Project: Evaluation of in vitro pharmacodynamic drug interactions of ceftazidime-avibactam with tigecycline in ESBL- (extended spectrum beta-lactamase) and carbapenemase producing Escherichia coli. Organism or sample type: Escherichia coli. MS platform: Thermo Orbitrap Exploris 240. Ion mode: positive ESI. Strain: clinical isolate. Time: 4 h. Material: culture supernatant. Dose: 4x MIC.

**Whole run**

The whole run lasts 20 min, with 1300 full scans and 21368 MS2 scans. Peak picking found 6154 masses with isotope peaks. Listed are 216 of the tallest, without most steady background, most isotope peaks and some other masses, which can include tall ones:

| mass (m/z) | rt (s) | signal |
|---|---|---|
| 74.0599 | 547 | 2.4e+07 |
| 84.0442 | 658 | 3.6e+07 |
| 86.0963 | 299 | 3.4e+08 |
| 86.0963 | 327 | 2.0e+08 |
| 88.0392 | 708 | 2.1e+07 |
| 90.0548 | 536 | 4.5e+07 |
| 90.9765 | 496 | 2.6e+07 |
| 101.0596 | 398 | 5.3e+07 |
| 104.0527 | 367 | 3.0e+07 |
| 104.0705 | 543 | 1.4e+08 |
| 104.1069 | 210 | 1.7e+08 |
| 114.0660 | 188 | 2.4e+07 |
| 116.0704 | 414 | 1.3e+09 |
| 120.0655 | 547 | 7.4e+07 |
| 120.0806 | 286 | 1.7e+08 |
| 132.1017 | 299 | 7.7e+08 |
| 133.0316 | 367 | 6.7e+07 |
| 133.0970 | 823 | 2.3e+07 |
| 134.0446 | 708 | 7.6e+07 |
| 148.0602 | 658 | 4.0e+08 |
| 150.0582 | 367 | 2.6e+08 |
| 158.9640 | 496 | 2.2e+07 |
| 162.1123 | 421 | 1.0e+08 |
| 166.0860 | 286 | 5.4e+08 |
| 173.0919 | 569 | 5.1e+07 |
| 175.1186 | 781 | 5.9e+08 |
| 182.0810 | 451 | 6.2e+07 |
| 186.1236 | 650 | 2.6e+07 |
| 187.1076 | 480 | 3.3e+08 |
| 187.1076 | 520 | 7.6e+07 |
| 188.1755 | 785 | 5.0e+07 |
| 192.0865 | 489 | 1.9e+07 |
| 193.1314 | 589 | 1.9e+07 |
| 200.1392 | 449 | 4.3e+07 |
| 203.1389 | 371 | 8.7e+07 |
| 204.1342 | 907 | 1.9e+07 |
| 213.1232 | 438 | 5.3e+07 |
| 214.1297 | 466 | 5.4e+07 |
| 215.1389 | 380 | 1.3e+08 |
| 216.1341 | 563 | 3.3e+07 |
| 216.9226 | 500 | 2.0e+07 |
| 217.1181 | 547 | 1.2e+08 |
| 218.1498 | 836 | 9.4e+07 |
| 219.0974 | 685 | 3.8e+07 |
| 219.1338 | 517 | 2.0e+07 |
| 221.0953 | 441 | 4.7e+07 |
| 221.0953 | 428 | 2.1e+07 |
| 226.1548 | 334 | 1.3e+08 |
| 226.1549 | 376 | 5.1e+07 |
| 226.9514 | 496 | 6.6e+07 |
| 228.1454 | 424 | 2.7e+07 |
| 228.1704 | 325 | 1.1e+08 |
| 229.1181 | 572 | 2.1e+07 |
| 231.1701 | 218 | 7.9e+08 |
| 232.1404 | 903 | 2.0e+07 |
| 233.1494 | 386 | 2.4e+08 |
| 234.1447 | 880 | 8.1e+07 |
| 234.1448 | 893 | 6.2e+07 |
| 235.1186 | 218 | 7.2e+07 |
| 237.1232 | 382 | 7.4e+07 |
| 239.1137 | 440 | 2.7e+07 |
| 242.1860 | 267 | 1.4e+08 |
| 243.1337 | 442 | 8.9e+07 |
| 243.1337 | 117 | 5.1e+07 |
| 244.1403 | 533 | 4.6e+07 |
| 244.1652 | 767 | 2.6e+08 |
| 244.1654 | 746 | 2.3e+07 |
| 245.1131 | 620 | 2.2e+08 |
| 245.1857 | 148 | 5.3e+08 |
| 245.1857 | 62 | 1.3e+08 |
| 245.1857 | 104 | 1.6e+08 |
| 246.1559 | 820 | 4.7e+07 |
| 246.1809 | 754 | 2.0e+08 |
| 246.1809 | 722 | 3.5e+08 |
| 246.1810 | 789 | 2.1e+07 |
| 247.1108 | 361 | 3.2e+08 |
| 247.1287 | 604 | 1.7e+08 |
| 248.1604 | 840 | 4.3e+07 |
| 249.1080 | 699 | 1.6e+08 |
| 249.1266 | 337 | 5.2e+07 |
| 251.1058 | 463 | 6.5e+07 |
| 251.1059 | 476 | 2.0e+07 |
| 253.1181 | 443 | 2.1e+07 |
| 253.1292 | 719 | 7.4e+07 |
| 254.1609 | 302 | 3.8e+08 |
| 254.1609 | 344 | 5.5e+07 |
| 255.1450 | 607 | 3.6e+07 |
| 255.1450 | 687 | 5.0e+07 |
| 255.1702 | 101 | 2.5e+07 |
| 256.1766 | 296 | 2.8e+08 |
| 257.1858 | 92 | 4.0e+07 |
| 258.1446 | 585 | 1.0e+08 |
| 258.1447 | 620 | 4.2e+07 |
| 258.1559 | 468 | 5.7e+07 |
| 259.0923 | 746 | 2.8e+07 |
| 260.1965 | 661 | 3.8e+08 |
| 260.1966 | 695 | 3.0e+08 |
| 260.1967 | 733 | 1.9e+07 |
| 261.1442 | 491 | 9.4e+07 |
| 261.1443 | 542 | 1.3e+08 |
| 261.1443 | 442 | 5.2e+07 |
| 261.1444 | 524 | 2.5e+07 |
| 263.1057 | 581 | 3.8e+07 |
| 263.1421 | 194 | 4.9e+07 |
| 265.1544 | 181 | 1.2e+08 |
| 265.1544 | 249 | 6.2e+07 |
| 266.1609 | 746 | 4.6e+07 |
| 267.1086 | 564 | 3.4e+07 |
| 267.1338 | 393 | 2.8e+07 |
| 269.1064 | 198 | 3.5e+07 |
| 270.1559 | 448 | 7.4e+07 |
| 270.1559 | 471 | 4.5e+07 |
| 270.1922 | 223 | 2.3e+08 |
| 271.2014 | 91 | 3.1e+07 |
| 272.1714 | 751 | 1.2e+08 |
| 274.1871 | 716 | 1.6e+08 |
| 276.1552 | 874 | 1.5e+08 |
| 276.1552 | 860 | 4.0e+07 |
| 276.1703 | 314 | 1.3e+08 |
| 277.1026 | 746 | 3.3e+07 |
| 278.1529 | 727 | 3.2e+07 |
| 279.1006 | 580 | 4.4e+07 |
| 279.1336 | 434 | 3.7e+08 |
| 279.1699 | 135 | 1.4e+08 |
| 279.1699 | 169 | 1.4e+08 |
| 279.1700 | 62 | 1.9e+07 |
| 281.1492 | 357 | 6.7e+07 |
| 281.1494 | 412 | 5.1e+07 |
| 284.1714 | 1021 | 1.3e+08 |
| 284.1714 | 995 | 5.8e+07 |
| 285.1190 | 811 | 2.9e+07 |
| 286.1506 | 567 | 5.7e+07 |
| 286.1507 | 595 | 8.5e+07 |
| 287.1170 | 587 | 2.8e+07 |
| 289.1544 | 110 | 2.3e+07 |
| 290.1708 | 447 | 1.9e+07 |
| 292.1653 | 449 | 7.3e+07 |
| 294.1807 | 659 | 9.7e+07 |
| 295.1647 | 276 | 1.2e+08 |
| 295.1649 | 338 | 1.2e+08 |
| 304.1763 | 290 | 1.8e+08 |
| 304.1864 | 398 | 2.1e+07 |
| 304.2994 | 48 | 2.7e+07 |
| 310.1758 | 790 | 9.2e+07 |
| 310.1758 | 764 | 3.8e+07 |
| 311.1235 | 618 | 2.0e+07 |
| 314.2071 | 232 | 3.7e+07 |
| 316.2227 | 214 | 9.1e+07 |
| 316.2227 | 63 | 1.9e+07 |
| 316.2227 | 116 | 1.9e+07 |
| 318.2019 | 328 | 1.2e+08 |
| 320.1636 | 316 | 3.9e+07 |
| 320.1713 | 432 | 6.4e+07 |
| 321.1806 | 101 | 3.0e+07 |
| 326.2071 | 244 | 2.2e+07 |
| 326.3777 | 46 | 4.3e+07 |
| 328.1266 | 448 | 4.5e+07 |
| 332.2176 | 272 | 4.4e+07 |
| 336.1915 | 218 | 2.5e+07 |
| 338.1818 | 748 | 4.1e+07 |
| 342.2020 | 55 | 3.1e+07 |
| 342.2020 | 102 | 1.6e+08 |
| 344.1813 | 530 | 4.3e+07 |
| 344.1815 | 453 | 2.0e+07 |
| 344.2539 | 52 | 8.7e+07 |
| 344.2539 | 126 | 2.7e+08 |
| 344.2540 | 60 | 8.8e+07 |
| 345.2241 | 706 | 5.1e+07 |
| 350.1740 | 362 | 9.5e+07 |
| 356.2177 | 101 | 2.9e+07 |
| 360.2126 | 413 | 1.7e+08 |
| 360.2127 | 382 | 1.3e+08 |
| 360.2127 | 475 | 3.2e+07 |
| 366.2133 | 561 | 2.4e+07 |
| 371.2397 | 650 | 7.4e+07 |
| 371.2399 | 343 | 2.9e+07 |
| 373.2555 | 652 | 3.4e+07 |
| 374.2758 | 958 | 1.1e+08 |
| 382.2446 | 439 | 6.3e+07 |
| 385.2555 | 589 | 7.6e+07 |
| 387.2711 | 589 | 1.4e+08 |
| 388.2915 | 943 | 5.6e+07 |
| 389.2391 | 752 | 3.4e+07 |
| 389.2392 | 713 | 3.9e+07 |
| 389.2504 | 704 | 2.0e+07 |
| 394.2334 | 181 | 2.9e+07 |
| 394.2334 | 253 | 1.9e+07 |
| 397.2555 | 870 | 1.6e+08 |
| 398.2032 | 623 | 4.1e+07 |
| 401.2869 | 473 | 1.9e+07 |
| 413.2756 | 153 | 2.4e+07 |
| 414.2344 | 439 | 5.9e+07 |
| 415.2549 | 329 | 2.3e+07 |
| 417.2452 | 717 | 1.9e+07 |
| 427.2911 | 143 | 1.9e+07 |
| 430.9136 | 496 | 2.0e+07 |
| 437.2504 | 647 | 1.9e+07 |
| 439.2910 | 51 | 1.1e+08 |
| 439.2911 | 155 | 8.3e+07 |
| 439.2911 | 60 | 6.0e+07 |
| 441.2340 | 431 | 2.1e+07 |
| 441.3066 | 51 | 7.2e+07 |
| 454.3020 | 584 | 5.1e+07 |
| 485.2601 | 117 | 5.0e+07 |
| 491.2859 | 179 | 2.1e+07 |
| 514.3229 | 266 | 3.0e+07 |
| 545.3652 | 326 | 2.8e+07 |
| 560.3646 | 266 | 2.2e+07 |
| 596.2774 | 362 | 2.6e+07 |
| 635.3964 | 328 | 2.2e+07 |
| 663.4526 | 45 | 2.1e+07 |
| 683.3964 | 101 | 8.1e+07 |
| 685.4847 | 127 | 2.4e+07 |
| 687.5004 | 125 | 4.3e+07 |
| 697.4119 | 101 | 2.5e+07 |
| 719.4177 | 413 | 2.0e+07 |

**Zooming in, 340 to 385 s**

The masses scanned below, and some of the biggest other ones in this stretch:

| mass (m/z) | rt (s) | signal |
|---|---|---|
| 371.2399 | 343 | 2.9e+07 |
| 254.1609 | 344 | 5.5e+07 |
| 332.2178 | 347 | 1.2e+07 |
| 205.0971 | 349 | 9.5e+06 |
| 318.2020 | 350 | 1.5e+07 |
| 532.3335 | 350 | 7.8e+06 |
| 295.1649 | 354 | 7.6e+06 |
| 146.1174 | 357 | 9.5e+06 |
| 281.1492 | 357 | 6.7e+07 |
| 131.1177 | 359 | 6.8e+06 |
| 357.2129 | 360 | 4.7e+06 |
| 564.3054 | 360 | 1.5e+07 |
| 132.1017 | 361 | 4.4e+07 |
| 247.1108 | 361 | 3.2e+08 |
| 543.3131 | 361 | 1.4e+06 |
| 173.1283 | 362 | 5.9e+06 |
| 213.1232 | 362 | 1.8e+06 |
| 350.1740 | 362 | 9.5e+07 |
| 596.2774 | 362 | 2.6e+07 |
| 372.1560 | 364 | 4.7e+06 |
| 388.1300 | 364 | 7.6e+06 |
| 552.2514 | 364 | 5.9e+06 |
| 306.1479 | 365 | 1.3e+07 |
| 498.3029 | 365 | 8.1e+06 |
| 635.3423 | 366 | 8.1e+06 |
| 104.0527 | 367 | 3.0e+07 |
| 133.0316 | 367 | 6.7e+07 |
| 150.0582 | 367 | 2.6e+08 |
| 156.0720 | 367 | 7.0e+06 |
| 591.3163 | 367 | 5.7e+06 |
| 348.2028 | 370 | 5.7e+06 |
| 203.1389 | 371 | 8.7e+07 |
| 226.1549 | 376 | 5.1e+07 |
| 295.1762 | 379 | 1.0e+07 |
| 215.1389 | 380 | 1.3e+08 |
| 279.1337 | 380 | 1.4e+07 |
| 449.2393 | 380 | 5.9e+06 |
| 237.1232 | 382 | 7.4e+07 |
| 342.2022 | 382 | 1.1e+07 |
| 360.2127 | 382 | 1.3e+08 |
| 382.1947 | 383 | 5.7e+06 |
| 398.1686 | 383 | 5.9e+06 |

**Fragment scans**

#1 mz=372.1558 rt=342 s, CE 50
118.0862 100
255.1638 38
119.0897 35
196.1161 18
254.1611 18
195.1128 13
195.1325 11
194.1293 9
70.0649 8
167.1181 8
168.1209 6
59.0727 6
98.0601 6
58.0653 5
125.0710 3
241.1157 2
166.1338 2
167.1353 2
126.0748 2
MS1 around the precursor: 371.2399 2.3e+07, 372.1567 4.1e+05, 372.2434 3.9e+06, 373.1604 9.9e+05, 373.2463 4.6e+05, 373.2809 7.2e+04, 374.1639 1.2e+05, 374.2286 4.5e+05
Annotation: Small ions: 167.1181 C9H15N2O+, 118.0862 C5H12NO2+, 98.0601 C5H8NO+, 70.0649 C4H8N+, 58.0653 C3H8N+. No formula scored well. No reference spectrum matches. The spectrum may be mixed.

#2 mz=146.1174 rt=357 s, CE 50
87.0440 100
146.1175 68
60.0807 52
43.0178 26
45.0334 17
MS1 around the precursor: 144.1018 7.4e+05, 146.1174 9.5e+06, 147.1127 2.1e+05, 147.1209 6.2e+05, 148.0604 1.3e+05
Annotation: Tentatively Deoxycarnitine, C[N+](C)(C)CCCC(=O)O (C7H16NO2, [M]+). (p = 0.63).
Peaks:
- 43.0178: C2H3O+
- 45.0334: C2H5O+
- 60.0807: C3H10N+
- 87.0440: C4H7O2+
- 146.1175: precursor
Chance of each structure for C7H16NO2 [M]+:
- Deoxycarnitine, C[N+](C)(C)CCCC(=O)O 0.63
- Acetylcholine, CC(=O)OCC[N+](C)(C)C 0.10
- something else 0.27

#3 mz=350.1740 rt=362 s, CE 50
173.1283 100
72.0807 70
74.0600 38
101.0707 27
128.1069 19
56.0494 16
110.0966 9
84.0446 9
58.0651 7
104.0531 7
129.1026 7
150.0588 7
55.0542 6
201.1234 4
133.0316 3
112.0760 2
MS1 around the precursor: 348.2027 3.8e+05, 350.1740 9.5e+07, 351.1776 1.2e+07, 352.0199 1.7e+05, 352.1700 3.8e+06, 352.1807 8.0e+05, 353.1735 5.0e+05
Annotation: [M+H]+ of C14H27N3O5S; a weak lead is Thr-Val-Met, CSCCC(NC(=O)C(NC(=O)C(N)C(C)O)C(C)C)C(=O)O or something close to it. (p = 0.68). Class: Carboxylic acids and derivatives.
Peaks:
- 55.0542: C4H7+
- 56.0494: C3H6N+
- 58.0651: C3H8N+
- 72.0807: C4H10N+
- 74.0600: C3H8NO+
- 84.0446: C4H6NO+
- 101.0707: C4H9N2O+
- 104.0531: C4H10NS+
- 110.0966: C7H12N+
- 128.1069: C7H14NO+
- 129.1026: C6H13N2O+
- 150.0588: C5H12NO2S+
- 173.1283: C8H17N2O2+

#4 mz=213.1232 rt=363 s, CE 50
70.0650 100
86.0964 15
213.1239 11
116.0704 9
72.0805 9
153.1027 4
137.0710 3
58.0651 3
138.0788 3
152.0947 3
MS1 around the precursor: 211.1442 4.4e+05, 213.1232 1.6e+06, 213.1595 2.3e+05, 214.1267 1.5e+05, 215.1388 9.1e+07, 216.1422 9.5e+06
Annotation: Ion formula C10H17N2O3+; adduct and structure open. (p = 1.00). Class: Carboxylic acids and derivatives.
Peaks:
- 70.0650: C4H8N+
- 72.0805: C4H10N+
- 86.0964: C5H12N+
- 116.0704: C5H10NO2+
- 213.1239: precursor

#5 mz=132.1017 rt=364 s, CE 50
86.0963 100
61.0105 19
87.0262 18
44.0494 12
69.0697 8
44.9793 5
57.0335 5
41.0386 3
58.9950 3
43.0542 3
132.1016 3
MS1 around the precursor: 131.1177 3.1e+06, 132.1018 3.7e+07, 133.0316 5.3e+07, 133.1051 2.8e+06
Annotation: Tentative: Leucine (C6H13NO2, [M+H]+), C(C)(C)CC(N)C(=O)O, or a close isomer. Alternative with the same formula: Norleucine (CCCCC(N)C(=O)O).
Peaks:
- 41.0386: C3H5+
- 43.0542: C3H7+
- 44.0494: C2H6N+
- 69.0697: C5H9+
- 86.0963: C5H12N+
- 132.1016: precursor

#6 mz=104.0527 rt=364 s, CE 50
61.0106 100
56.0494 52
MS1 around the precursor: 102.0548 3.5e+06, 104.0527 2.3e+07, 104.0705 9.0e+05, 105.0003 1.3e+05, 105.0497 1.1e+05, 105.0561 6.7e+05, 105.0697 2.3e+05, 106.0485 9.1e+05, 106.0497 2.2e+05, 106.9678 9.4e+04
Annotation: Ion formula C4H10NS+; adduct and structure open. May be an in-source fragment. (p = 1.00).
Peaks:
- 56.0494: C3H6N+
- 61.0106: C2H5S+

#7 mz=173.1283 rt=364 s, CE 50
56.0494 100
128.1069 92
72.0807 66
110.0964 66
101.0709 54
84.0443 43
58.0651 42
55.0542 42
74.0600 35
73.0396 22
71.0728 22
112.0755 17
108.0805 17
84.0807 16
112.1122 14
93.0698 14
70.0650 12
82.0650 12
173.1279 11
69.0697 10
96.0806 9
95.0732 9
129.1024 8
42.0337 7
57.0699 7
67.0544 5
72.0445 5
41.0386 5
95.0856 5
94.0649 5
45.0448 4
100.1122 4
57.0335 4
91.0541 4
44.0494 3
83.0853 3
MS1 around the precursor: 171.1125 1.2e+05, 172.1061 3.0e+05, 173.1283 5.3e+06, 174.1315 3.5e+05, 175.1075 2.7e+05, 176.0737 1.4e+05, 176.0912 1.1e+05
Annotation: Ion formula C8H17N2O2+; adduct and structure open. (p = 0.99).
Peaks:
- 41.0386: C3H5+
- 42.0337: C2H4N+
- 55.0542: C4H7+
- 56.0494: C3H6N+
- 57.0699: C4H9+
- 58.0651: C3H8N+
- 67.0544: C5H7+
- 69.0697: C5H9+
- 70.0650: C4H8N+
- 72.0445: C3H6NO+
- 72.0807: C4H10N+
- 73.0396: C2H5N2O+
- 74.0600: C3H8NO+
- 82.0650: C5H8N+
- 84.0443: C4H6NO+
- 84.0807: C5H10N+
- 93.0698: C7H9+
- 94.0649: C6H8N+
- 95.0856: C7H11+
- 96.0806: C6H10N+
- 101.0709: C4H9N2O+
- 108.0805: C7H10N+
- 110.0964: C7H12N+
- 112.0755: C6H10NO+
- 112.1122: C7H14N+
- 128.1069: C7H14NO+
- 129.1024: C6H13N2O+
- 173.1279: precursor

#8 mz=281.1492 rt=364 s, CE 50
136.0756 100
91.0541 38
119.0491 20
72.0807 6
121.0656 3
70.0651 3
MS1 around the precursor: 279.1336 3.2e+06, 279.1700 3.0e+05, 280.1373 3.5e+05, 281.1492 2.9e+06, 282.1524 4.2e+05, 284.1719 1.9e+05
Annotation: Neutral formula C14H20N2O4 ([M+H]+); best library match Tyrosyl-Valine, SMILES CC(C)C(NC(=O)C(N)Cc1ccc(O)cc1)C(=O)O.
Peaks:
- 70.0651: C4H8N+
- 72.0807: C4H10N+ valine immonium
- 91.0541: C7H7+ benzyl/tropylium
- 119.0491: C8H7O+
- 121.0656: C8H9O+
- 136.0756: C8H10NO+ tyrosine immonium

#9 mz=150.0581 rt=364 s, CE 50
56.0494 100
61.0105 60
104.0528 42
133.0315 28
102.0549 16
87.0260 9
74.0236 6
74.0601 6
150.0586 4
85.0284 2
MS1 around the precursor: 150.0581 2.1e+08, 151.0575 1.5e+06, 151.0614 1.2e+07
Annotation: Putatively Methionine (C5H11NO2S, [M+H]+): CSCCC(N)C(=O)O. (Carboxylic acids and derivatives).
Peaks:
- 56.0494: C3H6N+
- 61.0105: C2H5S+
- 74.0236: C2H4NO2+
- 74.0601: C3H8NO+
- 85.0284: C4H5O2+
- 87.0260: C4H7S+
- 102.0549: C4H8NO2+
- 104.0528: C4H10NS+
- 133.0315: C5H9O2S+
- 150.0586: precursor

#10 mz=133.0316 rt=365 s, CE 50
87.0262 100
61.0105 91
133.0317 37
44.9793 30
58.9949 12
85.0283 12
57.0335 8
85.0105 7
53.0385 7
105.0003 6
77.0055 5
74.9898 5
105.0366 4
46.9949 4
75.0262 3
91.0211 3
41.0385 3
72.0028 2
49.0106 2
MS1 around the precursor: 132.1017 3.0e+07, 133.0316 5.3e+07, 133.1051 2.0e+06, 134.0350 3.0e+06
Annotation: Comes out with scan 9, and together they fit one molecule, C5H11NO2S, as [M+H]+ there and [M+H-NH3]+ here. The ion is then C5H9O2S+.
Peaks:
- 44.9793: CHS+
- 53.0385: C4H5+
- 57.0335: C3H5O+
- 58.9949: C2H3S+
- 61.0105: C2H5S+
- 74.9898: C2H3OS+
- 77.0055: C2H5OS+
- 85.0105: C4H5S+
- 85.0283: C4H5O2+
- 87.0262: C4H7S+
- 105.0003: C3H5O2S+
- 133.0317: precursor

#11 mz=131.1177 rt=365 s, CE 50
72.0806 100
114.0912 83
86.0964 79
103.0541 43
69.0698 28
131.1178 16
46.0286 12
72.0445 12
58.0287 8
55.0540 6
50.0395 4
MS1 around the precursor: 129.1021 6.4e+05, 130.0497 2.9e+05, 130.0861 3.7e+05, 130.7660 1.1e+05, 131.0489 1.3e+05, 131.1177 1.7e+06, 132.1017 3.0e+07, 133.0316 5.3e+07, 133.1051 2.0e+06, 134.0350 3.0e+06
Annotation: C6H15N2O+; most likely C6H14N2O as [M+H]+. No structure assigned. (p = 0.98). Class: Carboxylic acids and derivatives.
Peaks:
- 46.0286: CH4NO+
- 55.0540: C4H7+
- 58.0287: C2H4NO+
- 69.0698: C5H9+
- 72.0445: C3H6NO+
- 72.0806: C4H10N+
- 86.0964: C5H12N+
- 114.0912: C6H12NO+
- 131.1178: precursor
Chance of each structure for C6H14N2O [M+H]+:
- N-acetylputrescine, CC(=O)NCCCCN 0.12
- N-(5-aminopentyl)formamide, NCCCCCNC=O 0.04
- something else 0.84

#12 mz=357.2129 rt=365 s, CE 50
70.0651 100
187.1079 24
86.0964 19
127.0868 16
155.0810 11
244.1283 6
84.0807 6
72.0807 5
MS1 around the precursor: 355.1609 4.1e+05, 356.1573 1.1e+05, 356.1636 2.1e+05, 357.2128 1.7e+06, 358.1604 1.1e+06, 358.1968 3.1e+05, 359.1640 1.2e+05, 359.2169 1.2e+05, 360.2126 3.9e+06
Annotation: C16H29N4O5+; most likely C16H28N4O5 as [M+H]+. No structure assigned. (p = 1.00). Class: Polypeptides.
Peaks:
- 70.0651: C4H8N+
- 72.0807: C4H10N+
- 84.0807: C5H10N+
- 86.0964: C5H12N+
- 127.0868: C6H11N2O+
- 155.0810: C7H11N2O2+
- 187.1079: C8H15N2O3+
- 244.1283: C10H18N3O4+
Chance of each structure for C16H28N4O5 [M+H]+:
- CCC(C)C(N)C(=O)NCC(=O)N1CCCC1C(=O)NC(C)C(=O)O (in silico) 0.20
- something else 0.80

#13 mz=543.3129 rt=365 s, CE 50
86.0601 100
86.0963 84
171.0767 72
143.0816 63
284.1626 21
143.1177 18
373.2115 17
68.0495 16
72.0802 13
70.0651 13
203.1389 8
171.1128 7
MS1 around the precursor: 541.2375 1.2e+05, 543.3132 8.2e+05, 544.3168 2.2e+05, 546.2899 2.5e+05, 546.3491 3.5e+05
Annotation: C24H43N6O8+; most likely C24H42N6O8 as [M+H]+. No structure assigned. (p = 0.99). Class: Carboxylic acids and derivatives.
Peaks:
- 68.0495: C4H6N+
- 70.0651: C4H8N+
- 72.0802: C4H10N+
- 86.0601: C4H8NO+
- 86.0963: C5H12N+
- 143.0816: C6H11N2O2+
- 143.1177: C7H15N2O+
- 171.0767: C7H11N2O3+
- 171.1128: C8H15N2O2+
- 203.1389: C9H19N2O3+
- 373.2115: C21H29N2O4+

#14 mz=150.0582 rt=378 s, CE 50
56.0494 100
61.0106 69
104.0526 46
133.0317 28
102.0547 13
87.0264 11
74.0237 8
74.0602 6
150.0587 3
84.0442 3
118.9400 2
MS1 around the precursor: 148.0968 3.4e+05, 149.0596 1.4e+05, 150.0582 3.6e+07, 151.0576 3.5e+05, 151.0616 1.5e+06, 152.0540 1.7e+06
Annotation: Level 2: Methionine | C5H11NO2S | [M+H]+ | C(N)(CCSC)C(=O)O A positional isomer or stereoisomer could give the same spectrum. Belongs to Organic acids and derivatives / Carboxylic acids and derivatives.
Peaks:
- 56.0494: C3H6N+
- 61.0106: C2H5S+
- 74.0237: C2H4NO2+
- 74.0602: C3H8NO+
- 84.0442: C4H6NO+
- 87.0264: C4H7S+
- 102.0547: C4H8NO2+
- 104.0526: C4H10NS+
- 133.0317: C5H9O2S+
- 150.0587: precursor

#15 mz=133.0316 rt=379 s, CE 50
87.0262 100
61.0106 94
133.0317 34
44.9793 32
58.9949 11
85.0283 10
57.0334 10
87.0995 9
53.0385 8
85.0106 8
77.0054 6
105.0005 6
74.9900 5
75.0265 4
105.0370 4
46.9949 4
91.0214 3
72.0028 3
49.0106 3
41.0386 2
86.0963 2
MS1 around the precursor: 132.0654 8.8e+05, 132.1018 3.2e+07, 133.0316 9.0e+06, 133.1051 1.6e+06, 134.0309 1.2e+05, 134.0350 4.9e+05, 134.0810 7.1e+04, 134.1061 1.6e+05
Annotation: This mass peaks at the same time as that of scan 9, and together they fit one molecule, C5H11NO2S, as [M+H]+ there and [M+H-NH3]+ here. That would make the ion C5H9O2S+.
Peaks:
- 44.9793: CHS+
- 53.0385: C4H5+
- 57.0334: C3H5O+
- 58.9949: C2H3S+
- 61.0106: C2H5S+
- 74.9900: C2H3OS+
- 75.0265: C3H7S+
- 77.0054: C2H5OS+
- 85.0106: C4H5S+
- 85.0283: C4H5O2+
- 87.0262: C4H7S+
- 105.0005: C3H5O2S+
- 105.0370: C4H9OS+
- 133.0317: precursor

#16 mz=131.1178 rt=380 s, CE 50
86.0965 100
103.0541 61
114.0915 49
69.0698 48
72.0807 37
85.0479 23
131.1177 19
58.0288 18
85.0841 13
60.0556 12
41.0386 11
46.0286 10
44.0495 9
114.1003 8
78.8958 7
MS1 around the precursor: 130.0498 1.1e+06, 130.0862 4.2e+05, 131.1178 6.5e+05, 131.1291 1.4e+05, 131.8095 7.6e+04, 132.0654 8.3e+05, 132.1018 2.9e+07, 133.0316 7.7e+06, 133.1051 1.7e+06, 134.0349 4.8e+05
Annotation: C6H15N2O+; most likely C6H14N2O as [M+H]+. No structure assigned. (p = 0.96). Class: Carboxylic acids and derivatives.
Peaks:
- 41.0386: C3H5+
- 44.0495: C2H6N+
- 46.0286: CH4NO+
- 58.0288: C2H4NO+
- 69.0698: C5H9+
- 72.0807: C4H10N+
- 86.0965: C5H12N+
- 114.0915: C6H12NO+
- 131.1177: precursor
Chance of each structure for C6H14N2O [M+H]+:
- N-(5-aminopentyl)formamide, NCCCCCNC=O 0.45
- something else 0.55

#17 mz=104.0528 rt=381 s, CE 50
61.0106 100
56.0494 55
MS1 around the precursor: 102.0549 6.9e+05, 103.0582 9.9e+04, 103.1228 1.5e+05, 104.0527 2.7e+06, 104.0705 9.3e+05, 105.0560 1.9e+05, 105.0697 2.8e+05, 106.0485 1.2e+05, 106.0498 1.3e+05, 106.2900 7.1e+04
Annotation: This mass peaks at the same time as that of scan 9, which has this ion among its fragments, so it may be a piece broken off in the ion source. From this scan alone: Ion formula C4H10NS+; adduct and structure open. May be an in-source fragment. (p = 1.00).
Peaks:
- 56.0494: C3H6N+
- 61.0106: C2H5S+

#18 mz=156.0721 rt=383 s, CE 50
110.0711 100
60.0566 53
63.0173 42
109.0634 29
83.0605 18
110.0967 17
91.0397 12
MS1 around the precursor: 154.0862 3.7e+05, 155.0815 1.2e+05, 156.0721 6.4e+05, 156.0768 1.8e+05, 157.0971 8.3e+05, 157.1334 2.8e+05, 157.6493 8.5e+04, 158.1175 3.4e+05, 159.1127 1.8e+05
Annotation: Small ions: 110.0967 C7H12N+, 83.0605 C4H7N2+. No formula scored well. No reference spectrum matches.

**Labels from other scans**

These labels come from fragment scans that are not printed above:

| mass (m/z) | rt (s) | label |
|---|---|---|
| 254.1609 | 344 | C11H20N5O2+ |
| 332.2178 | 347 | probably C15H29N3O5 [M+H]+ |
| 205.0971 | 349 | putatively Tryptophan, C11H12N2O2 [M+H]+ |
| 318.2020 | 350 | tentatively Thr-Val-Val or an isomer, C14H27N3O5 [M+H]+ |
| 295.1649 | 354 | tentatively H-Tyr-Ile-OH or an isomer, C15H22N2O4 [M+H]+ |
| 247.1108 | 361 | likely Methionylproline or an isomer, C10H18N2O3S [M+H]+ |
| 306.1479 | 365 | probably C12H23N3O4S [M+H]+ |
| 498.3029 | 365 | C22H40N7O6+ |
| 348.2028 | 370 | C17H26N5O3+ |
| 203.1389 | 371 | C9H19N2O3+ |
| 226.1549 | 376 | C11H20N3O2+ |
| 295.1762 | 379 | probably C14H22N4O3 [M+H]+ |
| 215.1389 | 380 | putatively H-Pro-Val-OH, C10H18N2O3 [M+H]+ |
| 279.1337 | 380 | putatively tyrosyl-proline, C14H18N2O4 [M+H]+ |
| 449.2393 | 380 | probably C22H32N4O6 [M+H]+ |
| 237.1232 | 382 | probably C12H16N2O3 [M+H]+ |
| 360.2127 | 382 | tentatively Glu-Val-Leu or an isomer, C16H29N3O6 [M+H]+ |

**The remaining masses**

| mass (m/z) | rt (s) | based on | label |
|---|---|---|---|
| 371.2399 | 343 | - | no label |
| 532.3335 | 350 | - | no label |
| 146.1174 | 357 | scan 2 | tentatively Deoxycarnitine, C7H16NO2 [M]+ |
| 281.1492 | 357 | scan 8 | putatively Tyrosyl-Valine, C14H20N2O4 [M+H]+ |
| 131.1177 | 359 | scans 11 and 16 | probably C6H14N2O [M+H]+ |
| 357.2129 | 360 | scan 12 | probably C16H28N4O5 [M+H]+ |
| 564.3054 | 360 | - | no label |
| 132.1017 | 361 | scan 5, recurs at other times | tentatively Leucine or an isomer, C6H13NO2 [M+H]+ (perhaps background, or a peak's tail) |
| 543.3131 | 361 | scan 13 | probably C24H42N6O8 [M+H]+ |
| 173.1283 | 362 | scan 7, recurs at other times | C8H17N2O2+ (perhaps background, or a peak's tail) |
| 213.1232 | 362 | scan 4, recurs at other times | C10H17N2O3+ (perhaps background, or a peak's tail) |
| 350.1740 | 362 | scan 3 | tentatively Thr-Val-Met or an isomer, C14H27N3O5S [M+H]+ |
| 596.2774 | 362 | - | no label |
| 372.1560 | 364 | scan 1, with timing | probably [M+Na]+ of the molecule that gives 350.1740 (tentatively Thr-Val-Met or an isomer) |
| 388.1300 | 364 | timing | probably [M+K]+ of the molecule that gives 350.1740 (tentatively Thr-Val-Met or an isomer) |
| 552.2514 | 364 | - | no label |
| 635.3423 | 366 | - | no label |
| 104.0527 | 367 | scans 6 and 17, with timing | C4H10NS+, probably an in-source fragment of the molecule that gives 150.0582 (putatively Methionine) |
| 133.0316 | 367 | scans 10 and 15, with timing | probably [M+H-NH3]+ of the molecule that gives 150.0582 (putatively Methionine) |
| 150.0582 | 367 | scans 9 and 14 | putatively Methionine, C5H11NO2S [M+H]+ |
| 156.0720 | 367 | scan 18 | no label |
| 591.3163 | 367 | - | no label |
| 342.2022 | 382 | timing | probably [M+H-H2O]+ of the molecule that gives 360.2127 (tentatively Glu-Val-Leu or an isomer) |
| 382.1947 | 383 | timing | probably [M+Na]+ of the molecule that gives 360.2127 (tentatively Glu-Val-Leu or an isomer) |
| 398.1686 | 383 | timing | probably [M+K]+ of the molecule that gives 360.2127 (tentatively Glu-Val-Leu or an isomer) |

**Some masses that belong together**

- At 362 s, 3 masses probably come from one molecule, tentatively Thr-Val-Met or an isomer (C14H27N3O5S): 350.1740 [M+H]+, 372.1560 [M+Na]+ and 388.1300 [M+K]+.
- At 367 s, 3 masses probably come from one molecule, putatively Methionine (C5H11NO2S): 150.0582 [M+H]+, 133.0316 [M+H-NH3]+ and 104.0527 fragment.
- At 382 s, 4 masses probably come from one molecule, tentatively Glu-Val-Leu or an isomer (C16H29N3O6): 360.2127 [M+H]+, 382.1947 [M+Na]+, 398.1686 [M+K]+ and 342.2022 [M+H-H2O]+.